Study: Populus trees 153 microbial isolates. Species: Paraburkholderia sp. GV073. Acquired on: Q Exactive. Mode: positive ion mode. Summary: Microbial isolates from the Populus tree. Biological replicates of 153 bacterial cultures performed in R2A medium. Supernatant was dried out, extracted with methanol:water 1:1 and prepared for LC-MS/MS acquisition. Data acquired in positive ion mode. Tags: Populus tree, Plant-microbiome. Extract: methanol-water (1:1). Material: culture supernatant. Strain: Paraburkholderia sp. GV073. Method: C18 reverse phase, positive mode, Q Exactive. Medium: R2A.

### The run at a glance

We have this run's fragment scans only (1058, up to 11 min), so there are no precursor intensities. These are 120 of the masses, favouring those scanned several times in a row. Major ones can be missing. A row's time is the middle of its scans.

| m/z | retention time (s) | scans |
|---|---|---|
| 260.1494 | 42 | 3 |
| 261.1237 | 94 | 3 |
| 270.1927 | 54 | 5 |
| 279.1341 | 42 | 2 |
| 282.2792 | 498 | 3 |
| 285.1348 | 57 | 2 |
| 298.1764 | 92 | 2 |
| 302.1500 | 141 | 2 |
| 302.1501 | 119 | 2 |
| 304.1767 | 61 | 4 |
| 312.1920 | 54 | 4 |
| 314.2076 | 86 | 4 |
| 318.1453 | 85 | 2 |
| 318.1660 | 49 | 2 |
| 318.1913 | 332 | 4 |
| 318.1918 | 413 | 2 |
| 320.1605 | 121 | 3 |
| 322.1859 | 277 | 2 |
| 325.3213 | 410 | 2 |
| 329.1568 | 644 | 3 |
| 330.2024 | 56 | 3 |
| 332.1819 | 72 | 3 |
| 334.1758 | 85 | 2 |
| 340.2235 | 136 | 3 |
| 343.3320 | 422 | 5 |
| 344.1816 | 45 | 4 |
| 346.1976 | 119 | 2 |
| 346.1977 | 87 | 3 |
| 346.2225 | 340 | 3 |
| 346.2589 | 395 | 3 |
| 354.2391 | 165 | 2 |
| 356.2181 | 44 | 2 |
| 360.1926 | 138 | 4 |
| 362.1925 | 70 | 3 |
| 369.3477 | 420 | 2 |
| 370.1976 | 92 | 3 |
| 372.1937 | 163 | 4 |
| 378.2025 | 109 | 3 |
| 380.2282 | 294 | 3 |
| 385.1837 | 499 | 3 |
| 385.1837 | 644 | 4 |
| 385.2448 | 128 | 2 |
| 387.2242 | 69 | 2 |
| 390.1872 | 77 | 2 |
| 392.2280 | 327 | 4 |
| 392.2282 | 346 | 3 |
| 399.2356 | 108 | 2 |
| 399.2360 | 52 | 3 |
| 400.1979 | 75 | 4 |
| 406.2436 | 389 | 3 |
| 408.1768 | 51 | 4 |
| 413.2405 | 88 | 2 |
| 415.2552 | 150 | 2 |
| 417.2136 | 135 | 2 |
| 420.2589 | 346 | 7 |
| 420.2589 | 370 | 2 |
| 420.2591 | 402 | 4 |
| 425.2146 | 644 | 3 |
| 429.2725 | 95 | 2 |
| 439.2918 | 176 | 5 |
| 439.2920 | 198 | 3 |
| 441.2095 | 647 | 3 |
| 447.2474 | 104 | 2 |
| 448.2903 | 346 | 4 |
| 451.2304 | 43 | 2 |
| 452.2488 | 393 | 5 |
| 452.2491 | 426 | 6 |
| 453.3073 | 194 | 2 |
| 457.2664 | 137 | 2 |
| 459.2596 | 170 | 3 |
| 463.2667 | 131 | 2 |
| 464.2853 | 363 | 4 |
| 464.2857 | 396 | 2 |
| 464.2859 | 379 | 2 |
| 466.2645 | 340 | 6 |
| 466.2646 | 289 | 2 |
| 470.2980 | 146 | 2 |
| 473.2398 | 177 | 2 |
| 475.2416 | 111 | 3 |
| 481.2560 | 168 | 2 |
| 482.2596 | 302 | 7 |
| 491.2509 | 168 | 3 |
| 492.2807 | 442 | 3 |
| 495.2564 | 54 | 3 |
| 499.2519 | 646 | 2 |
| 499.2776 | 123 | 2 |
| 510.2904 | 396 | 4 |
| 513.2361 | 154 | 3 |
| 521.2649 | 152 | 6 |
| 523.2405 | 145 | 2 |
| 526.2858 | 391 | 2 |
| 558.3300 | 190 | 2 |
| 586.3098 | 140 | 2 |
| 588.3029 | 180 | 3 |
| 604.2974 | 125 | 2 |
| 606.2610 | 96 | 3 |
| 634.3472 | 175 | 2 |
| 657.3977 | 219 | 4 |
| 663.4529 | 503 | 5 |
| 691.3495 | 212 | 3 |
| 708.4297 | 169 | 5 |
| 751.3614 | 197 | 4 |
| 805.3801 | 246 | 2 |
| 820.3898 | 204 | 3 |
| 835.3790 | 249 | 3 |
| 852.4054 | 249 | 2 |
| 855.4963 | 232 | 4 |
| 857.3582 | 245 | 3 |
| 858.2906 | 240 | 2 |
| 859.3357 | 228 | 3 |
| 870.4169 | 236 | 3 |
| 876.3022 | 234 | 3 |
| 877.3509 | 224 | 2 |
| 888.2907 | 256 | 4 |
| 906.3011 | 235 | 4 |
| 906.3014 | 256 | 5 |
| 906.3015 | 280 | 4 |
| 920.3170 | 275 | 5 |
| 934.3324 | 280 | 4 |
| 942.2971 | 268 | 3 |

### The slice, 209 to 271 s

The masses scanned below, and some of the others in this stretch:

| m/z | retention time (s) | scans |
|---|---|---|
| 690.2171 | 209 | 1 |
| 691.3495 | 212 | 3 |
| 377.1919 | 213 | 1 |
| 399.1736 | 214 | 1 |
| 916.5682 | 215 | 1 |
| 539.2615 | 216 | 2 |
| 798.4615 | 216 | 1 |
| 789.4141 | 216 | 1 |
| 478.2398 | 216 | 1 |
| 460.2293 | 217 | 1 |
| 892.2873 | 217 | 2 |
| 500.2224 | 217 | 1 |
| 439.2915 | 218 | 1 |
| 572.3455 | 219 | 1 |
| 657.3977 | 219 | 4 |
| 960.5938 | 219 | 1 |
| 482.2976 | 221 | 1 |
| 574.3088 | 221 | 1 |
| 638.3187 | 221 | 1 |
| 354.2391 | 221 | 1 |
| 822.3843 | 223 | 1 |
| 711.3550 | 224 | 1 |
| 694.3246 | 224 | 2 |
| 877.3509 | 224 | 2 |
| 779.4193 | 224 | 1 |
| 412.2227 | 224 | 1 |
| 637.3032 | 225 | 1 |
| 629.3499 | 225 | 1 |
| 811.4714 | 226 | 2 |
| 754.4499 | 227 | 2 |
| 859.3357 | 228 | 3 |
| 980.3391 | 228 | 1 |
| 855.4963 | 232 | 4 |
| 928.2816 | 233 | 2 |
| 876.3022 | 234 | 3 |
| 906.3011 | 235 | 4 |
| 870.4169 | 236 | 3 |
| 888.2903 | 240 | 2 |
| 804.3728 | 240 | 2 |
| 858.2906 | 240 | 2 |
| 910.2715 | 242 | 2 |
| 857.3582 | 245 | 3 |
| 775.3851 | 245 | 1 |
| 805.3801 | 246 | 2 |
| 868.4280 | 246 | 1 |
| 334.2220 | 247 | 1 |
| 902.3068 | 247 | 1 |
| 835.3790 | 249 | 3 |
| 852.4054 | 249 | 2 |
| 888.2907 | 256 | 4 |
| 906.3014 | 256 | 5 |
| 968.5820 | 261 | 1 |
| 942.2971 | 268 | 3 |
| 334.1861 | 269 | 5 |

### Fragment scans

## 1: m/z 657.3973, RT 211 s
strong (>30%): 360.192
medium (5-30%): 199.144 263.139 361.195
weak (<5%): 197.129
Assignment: [M+H]+ of C34H52N6O7; probably CC(C)C(N)C(=O)NC(C(=O)NC(C(=O)N1CCCC1C(=O)N1CCCC1C(=O)NC(Cc1ccccc1)C(=O)O)C(C)C)C(C)C or a near isomer.
Peaks: 197.129: C10H17N2O2+; 199.144: C10H19N2O2+; 263.139: C14H19N2O3+; 360.192: C19H26N3O4+

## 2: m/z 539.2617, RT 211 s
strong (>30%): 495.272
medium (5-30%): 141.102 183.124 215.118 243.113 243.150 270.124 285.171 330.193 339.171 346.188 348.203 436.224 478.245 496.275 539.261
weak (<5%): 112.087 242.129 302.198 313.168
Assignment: Ion C27H35N6O6+, likely [M+H]+ of C27H34N6O6; structure open. Class: Carboxylic acids and derivatives.
Peaks: 112.087: C5H10N3+; 141.102: C7H13N2O+; 183.124: C8H15N4O+; 215.118: C13H15N2O+; 242.129: C14H16N3O+; 243.113: C14H15N2O2+; 243.150: C15H19N2O+; 270.124: C15H16N3O2+; 285.171: C16H21N4O+; 330.193: C17H24N5O2+; 339.171: C20H23N2O3+; 346.188: C17H24N5O3+; 348.203: C17H26N5O3+; 436.224: C25H30N3O4+; 478.245: C26H32N5O4+ loss of CH3NO2; 495.272: C26H35N6O4+ loss of CO2; 539.261: C27H35N6O6+ (precursor)

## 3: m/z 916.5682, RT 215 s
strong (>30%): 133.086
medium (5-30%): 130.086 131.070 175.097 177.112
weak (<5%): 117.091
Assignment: Ion C40H86NO21+, likely [M+NH4]+ of C40H82O21; structure open.
Possible structures for C40H82O21 [M+NH4]+ (probability): OCCOCCOCCOCCOCCOCCOCCOCCOCCOCCOCCOCCOCCOCCOCCOCCOCCOCCOCCOCCO: 0.46; none of these: 0.54
Peaks: 117.091: C6H13O2+; 131.070: C6H11O3+; 133.086: C6H13O3+; 175.097: C8H15O4+; 177.112: C8H17O4+

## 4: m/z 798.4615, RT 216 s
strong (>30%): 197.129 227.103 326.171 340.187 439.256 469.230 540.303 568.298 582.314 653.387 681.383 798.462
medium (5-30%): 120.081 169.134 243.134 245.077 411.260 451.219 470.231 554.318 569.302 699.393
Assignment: Small ions: 169.134 C9H17N2O+, 120.081 C8H10N+. Often a marker: 120.081 (phenylalanine immonium); isomers are possible.

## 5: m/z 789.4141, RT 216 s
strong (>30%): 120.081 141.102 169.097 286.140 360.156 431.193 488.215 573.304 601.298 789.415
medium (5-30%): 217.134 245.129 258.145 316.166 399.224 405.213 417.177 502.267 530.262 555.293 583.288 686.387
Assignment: Ion formula probably C37H57N8O11+.
Peaks: 120.081: C8H10N+; 141.102: C7H13N2O+; 169.097: C8H13N2O2+; 217.134: C13H17N2O+; 245.129: C14H17N2O2+; 286.140: C12H20N3O5+; 316.166: C17H22N3O3+; 502.267: C25H36N5O6+; 601.298: C29H41N6O8+; 686.387: C34H52N7O8+; 789.415: C37H57N8O11+ (precursor)

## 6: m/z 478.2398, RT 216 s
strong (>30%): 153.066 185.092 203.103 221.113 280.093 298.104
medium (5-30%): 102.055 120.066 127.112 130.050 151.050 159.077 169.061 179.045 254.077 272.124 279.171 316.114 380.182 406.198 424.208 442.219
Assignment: Ion C20H36N3O10+, likely [M+H]+ of C20H35N3O10; structure open.
Peaks: 102.055: C4H8NO2+; 120.066: C4H10NO3+; 127.112: C8H15O+; 130.050: C5H8NO3+; 151.050: C7H7N2O2+; 153.066: C7H9N2O2+; 159.077: C6H11N2O3+; 169.061: C7H9N2O3+; 179.045: C8H7N2O3+; 185.092: C8H13N2O3+; 203.103: C8H15N2O4+; 221.113: C8H17N2O5+; 254.077: C10H12N3O5+; 272.124: C11H18N3O5+; 279.171: C15H23N2O3+; 316.114: C12H18N3O7+; 380.182: C18H26N3O6+; 406.198: C20H28N3O6+; 424.208: C20H30N3O7+ loss of 3 H2O; 442.219: C20H32N3O8+ loss of 2 H2O

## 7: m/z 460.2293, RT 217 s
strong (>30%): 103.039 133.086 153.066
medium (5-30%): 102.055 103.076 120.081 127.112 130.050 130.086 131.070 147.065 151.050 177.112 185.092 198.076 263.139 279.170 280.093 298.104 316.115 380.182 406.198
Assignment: Ion formula C20H34N3O9+; adduct and structure open. Another ion of the same compound would help confirm this.
Peaks: 102.055: C4H8NO2+; 103.039: C4H7O3+; 103.076: C5H11O2+; 120.081: C8H10N+; 127.112: C8H15O+; 130.050: C5H8NO3+; 130.086: C6H12NO2+; 131.070: C6H11O3+; 133.086: C6H13O3+; 147.065: C6H11O4+; 151.050: C7H7N2O2+; 153.066: C7H9N2O2+; 177.112: C8H17O4+; 185.092: C8H13N2O3+; 198.076: C9H12NO4+; 263.139: C14H19N2O3+; 279.170: C15H23N2O3+; 298.104: C12H16N3O6+; 316.115: C12H18N3O7+; 380.182: C18H26N3O6+; 406.198: C20H28N3O6+ loss of 3 H2O

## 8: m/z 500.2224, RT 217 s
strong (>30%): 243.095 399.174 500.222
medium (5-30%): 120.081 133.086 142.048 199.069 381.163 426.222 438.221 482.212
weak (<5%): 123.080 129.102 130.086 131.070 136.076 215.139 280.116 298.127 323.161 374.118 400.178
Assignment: Appears at about the same time as scan 6, and the two masses fit one molecule, C20H35N3O10, as [M+H]+ there and [M+Na]+ here. So this ion is probably C20H35N3NaO10+.
Peaks: 120.081: C8H10N+; 123.080: C8H11O+; 130.086: C6H12NO2+; 131.070: C6H11O3+; 133.086: C6H13O3+; 136.076: C8H10NO+; 142.048: C4H9NNaO3+; 199.069: C6H12N2NaO4+; 215.139: C10H19N2O3+; 243.095: C8H16N2NaO5+; 280.116: C12H19NNaO5+; 298.127: C12H21NNaO6+; 374.118: C12H21N3NaO9+; 381.163: C16H26N2NaO7+; 399.174: C16H28N2NaO8+; 426.222: C18H33N3NaO7+ loss of C2H2O3; 438.221: C19H33N3NaO7+ loss of CH2O3; 482.212: C20H33N3NaO9+ loss of H2O; 500.222: C20H35N3NaO10+ (precursor)

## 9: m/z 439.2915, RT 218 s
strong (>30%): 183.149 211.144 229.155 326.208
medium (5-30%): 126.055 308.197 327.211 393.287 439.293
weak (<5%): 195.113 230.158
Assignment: Ion C22H39N4O5+, likely [M+H]+ of C22H38N4O5; structure open.
Possible structures for C22H38N4O5 [M+H]+ (probability): CC(C)CC(N)C(=O)N1CCCC1C(=O)N1CCCC1C(=O)NC(CC(C)C)C(=O)O: 0.09; CCC(C)C(N)C(=O)N1CCCC1C(=O)N1CCCC1C(=O)NC(CC(C)C)C(=O)O (in silico): 0.07; CCC(C)C(NC(=O)C1CCCN1C(=O)C1CCCN1C(=O)C(N)CC(C)C)C(=O)O (in silico): 0.04; CCC(C)C(N)C(=O)N1CCCC1C(=O)N1CCCC1C(=O)NC(C(=O)O)C(C)CC (in silico): 0.04; none of these: 0.76
Peaks: 126.055: C6H8NO2+; 183.149: C10H19N2O+; 195.113: C10H15N2O2+; 211.144: C11H19N2O2+; 229.155: C11H21N2O3+; 308.197: C16H26N3O3+; 326.208: C16H28N3O4+; 393.287: C21H37N4O3+ loss of CH2O2; 439.293: C22H39N4O5+ (precursor)

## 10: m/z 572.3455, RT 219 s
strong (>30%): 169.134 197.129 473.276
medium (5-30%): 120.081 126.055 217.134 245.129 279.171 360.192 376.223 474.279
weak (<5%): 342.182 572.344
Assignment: [M+H]+ of C30H45N5O6; a weak lead is CC(C)CC(NC(=O)C(Cc1ccccc1)NC(=O)C1CCCN1C(=O)C1CCCN1C(=O)C(N)C(C)C)C(=O)O or something close to it.
Peaks: 120.081: C8H10N+; 126.055: C6H8NO2+; 169.134: C9H17N2O+; 197.129: C10H17N2O2+; 217.134: C13H17N2O+; 245.129: C14H17N2O2+; 279.171: C15H23N2O3+; 342.182: C19H24N3O3+; 360.192: C19H26N3O4+; 376.223: C20H30N3O4+; 473.276: C25H37N4O5+ loss of C5H9NO; 572.344: C30H46N5O6+ (precursor)

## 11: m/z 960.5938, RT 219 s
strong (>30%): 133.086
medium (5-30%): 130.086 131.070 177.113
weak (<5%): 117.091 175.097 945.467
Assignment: Ion C42H90NO22+, likely [M+NH4]+ of C42H86O22; structure open. Class: Organooxygen compounds.
Possible structures for C42H86O22 [M+NH4]+ (probability): OCCOCCOCCOCCOCCOCCOCCOCCOCCOCCOCCOCCOCCOCCOCCOCCOCCOCCOCCOCCOCCO: 0.46; none of these: 0.54
Peaks: 117.091: C6H13O2+; 131.070: C6H11O3+; 133.086: C6H13O3+; 175.097: C8H15O4+; 177.113: C8H17O4+

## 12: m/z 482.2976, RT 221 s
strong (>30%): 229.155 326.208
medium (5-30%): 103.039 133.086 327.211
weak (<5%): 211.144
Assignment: Small ions: 133.086 C6H13O3+, 103.039 C4H7O3+.

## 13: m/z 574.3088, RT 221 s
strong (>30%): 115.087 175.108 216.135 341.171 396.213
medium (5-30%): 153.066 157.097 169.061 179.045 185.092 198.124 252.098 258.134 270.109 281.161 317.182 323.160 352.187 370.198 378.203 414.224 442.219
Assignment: Ion C25H44N5O10+, likely [M+H]+ of C25H43N5O10; structure open.
Peaks: 115.087: C5H11N2O+; 153.066: C7H9N2O2+; 157.097: C7H13N2O2+; 169.061: C7H9N2O3+; 175.108: C7H15N2O3+; 179.045: C8H7N2O3+; 185.092: C8H13N2O3+; 198.124: C9H16N3O2+; 216.135: C9H18N3O3+; 252.098: C11H14N3O4+; 258.134: C12H20NO5+; 270.109: C11H16N3O5+; 281.161: C13H21N4O3+; 317.182: C13H25N4O5+; 323.160: C16H23N2O5+; 341.171: C16H25N2O6+; 352.187: C17H26N3O5+; 370.198: C17H28N3O6+; 378.203: C19H28N3O5+; 396.213: C19H30N3O6+; 414.224: C19H32N3O7+; 442.219: C20H32N3O8+

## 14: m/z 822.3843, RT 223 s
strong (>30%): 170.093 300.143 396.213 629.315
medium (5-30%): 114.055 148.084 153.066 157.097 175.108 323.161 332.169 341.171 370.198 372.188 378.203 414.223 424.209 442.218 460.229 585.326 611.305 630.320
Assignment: Small ions: 170.093 C7H12N3O2+, 157.097 C7H13N2O2+, 153.066 C7H9N2O2+, 114.055 C5H8NO2+.

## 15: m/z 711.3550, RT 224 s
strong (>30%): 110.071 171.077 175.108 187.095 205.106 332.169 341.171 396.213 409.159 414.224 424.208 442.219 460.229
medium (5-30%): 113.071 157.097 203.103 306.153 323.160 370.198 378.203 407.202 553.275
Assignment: Small ions: 171.077 C7H11N2O3+, 157.097 C7H13N2O2+, 113.071 C5H9N2O+, 110.071 C5H8N3+. Often a marker: 110.071 (histidine immonium); isomers are possible.

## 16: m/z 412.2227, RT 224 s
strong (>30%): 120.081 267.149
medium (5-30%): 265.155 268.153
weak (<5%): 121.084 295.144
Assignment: [M+H]+ of C23H29N3O4; probably Phe-Phe-Val, CC(C)C(NC(=O)C(Cc1ccccc1)NC(=O)C(N)Cc1ccccc1)C(=O)O or a near isomer. Class: Carboxylic acids and derivatives.
Peaks: 120.081: C8H10N+; 265.155: C14H21N2O3+; 267.149: C17H19N2O+; 295.144: C18H19N2O2+

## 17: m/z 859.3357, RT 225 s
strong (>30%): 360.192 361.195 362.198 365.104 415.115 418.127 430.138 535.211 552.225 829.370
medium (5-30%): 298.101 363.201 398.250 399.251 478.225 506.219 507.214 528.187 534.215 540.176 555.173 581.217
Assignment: Unassigned.

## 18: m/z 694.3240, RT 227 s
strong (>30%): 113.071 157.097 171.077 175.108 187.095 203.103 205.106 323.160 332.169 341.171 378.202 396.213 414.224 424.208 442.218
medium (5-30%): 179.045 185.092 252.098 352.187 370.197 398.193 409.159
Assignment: Small ions: 171.077 C7H11N2O3+, 157.097 C7H13N2O2+, 113.071 C5H9N2O+.

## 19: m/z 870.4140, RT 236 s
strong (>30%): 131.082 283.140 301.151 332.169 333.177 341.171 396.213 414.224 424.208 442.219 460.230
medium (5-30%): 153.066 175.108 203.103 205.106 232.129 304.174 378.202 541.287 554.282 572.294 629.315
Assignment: Small ions: 153.066 C7H9N2O2+, 131.082 C5H11N2O2+.

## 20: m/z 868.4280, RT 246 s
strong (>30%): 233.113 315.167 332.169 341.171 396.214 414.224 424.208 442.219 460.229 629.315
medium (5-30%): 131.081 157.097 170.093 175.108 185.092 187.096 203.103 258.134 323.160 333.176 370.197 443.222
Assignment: Small ions: 170.093 C7H12N3O2+, 157.097 C7H13N2O2+, 131.081 C5H11N2O2+.

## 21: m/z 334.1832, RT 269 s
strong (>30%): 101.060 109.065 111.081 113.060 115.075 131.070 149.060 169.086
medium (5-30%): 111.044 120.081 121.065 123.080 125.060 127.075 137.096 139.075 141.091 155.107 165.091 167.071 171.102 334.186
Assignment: Small ions: 165.091 C10H13O2+, 155.107 C9H15O2+, 141.091 C8H13O2+, 137.096 C9H13O+, 131.070 C6H11O3+, 127.075 C7H11O2+, 125.060 C7H9O2+, 123.080 C8H11O+, 121.065 C8H9O+, 120.081 C8H10N+, 115.075 C6H11O2+, 113.060 C6H9O2+, 111.081 C7H11O+, 111.044 C6H7O2+, 109.065 C7H9O+, 101.060 C5H9O2+.

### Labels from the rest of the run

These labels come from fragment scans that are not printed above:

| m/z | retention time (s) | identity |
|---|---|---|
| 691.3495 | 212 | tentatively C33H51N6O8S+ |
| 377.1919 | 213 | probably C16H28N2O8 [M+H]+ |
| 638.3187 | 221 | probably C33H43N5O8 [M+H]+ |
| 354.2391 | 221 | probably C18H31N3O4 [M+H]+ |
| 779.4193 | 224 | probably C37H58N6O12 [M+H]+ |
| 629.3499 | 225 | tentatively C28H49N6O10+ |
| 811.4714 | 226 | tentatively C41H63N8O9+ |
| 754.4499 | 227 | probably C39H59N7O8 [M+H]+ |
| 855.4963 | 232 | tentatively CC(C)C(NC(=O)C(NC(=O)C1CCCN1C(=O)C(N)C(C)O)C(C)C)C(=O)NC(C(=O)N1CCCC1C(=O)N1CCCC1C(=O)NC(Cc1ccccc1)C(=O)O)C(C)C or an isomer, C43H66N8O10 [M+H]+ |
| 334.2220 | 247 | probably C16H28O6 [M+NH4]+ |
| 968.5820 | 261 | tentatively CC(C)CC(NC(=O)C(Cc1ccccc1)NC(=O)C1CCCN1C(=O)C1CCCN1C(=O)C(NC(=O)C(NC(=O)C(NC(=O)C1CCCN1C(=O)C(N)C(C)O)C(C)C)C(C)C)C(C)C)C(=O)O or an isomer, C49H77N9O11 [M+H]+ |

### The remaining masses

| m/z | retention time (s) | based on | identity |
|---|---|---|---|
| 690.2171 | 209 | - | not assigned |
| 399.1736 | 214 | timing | probably [M+Na]+ of the molecule that gives 377.1919 (C16H28N2O8) |
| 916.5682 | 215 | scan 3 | probably C40H82O21 [M+NH4]+, in a PEG-type series, so probably a contaminant |
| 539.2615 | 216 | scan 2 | probably C27H34N6O6 [M+H]+ |
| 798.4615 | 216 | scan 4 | not assigned |
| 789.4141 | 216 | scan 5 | tentatively C37H57N8O11+ |
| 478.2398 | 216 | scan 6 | probably C20H35N3O10 [M+H]+ |
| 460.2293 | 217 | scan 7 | probably C20H34N3O9+ |
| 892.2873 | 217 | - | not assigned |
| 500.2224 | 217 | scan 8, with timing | probably [M+Na]+ of the molecule that gives 478.2398 (C20H35N3O10) |
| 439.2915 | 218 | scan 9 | probably C22H38N4O5 [M+H]+ |
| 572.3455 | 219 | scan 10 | tentatively CC(C)CC(NC(=O)C(Cc1ccccc1)NC(=O)C1CCCN1C(=O)C1CCCN1C(=O)C(N)C(C)C)C(=O)O or an isomer, C30H45N5O6 [M+H]+ |
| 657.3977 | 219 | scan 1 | likely CC(C)C(N)C(=O)NC(C(=O)NC(C(=O)N1CCCC1C(=O)N1CCCC1C(=O)NC(Cc1ccccc1)C(=O)O)C(C)C)C(C)C or an isomer, C34H52N6O7 [M+H]+ |
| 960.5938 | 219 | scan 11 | probably C42H86O22 [M+NH4]+, in a PEG-type series, so probably a contaminant |
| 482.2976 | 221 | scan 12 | not assigned |
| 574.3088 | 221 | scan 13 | probably C25H43N5O10 [M+H]+ |
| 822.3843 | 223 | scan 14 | not assigned |
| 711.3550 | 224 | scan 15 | not assigned |
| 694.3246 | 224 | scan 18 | not assigned |
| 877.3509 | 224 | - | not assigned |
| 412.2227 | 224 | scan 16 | likely Phe-Phe-Val or an isomer, C23H29N3O4 [M+H]+ |
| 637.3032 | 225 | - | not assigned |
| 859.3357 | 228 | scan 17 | not assigned |
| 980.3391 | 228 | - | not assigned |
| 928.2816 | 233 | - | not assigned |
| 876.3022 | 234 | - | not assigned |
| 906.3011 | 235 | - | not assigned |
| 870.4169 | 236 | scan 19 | not assigned |
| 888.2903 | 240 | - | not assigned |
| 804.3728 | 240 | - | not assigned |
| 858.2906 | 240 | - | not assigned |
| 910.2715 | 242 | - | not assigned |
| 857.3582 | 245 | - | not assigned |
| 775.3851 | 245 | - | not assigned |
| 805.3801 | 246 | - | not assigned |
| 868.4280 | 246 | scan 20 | not assigned |
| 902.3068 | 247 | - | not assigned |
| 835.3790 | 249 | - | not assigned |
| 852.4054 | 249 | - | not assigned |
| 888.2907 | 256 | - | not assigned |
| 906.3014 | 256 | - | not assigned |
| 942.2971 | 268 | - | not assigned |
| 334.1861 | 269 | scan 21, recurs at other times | not assigned (perhaps background, or a peak's tail) |

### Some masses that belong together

- At 213 s, 2 masses probably come from one molecule, C16H28N2O8: 377.1919 [M+H]+ and 399.1736 [M+Na]+.
- At 216 s, 2 masses probably come from one molecule, C20H35N3O10: 478.2398 [M+H]+ and 500.2224 [M+Na]+.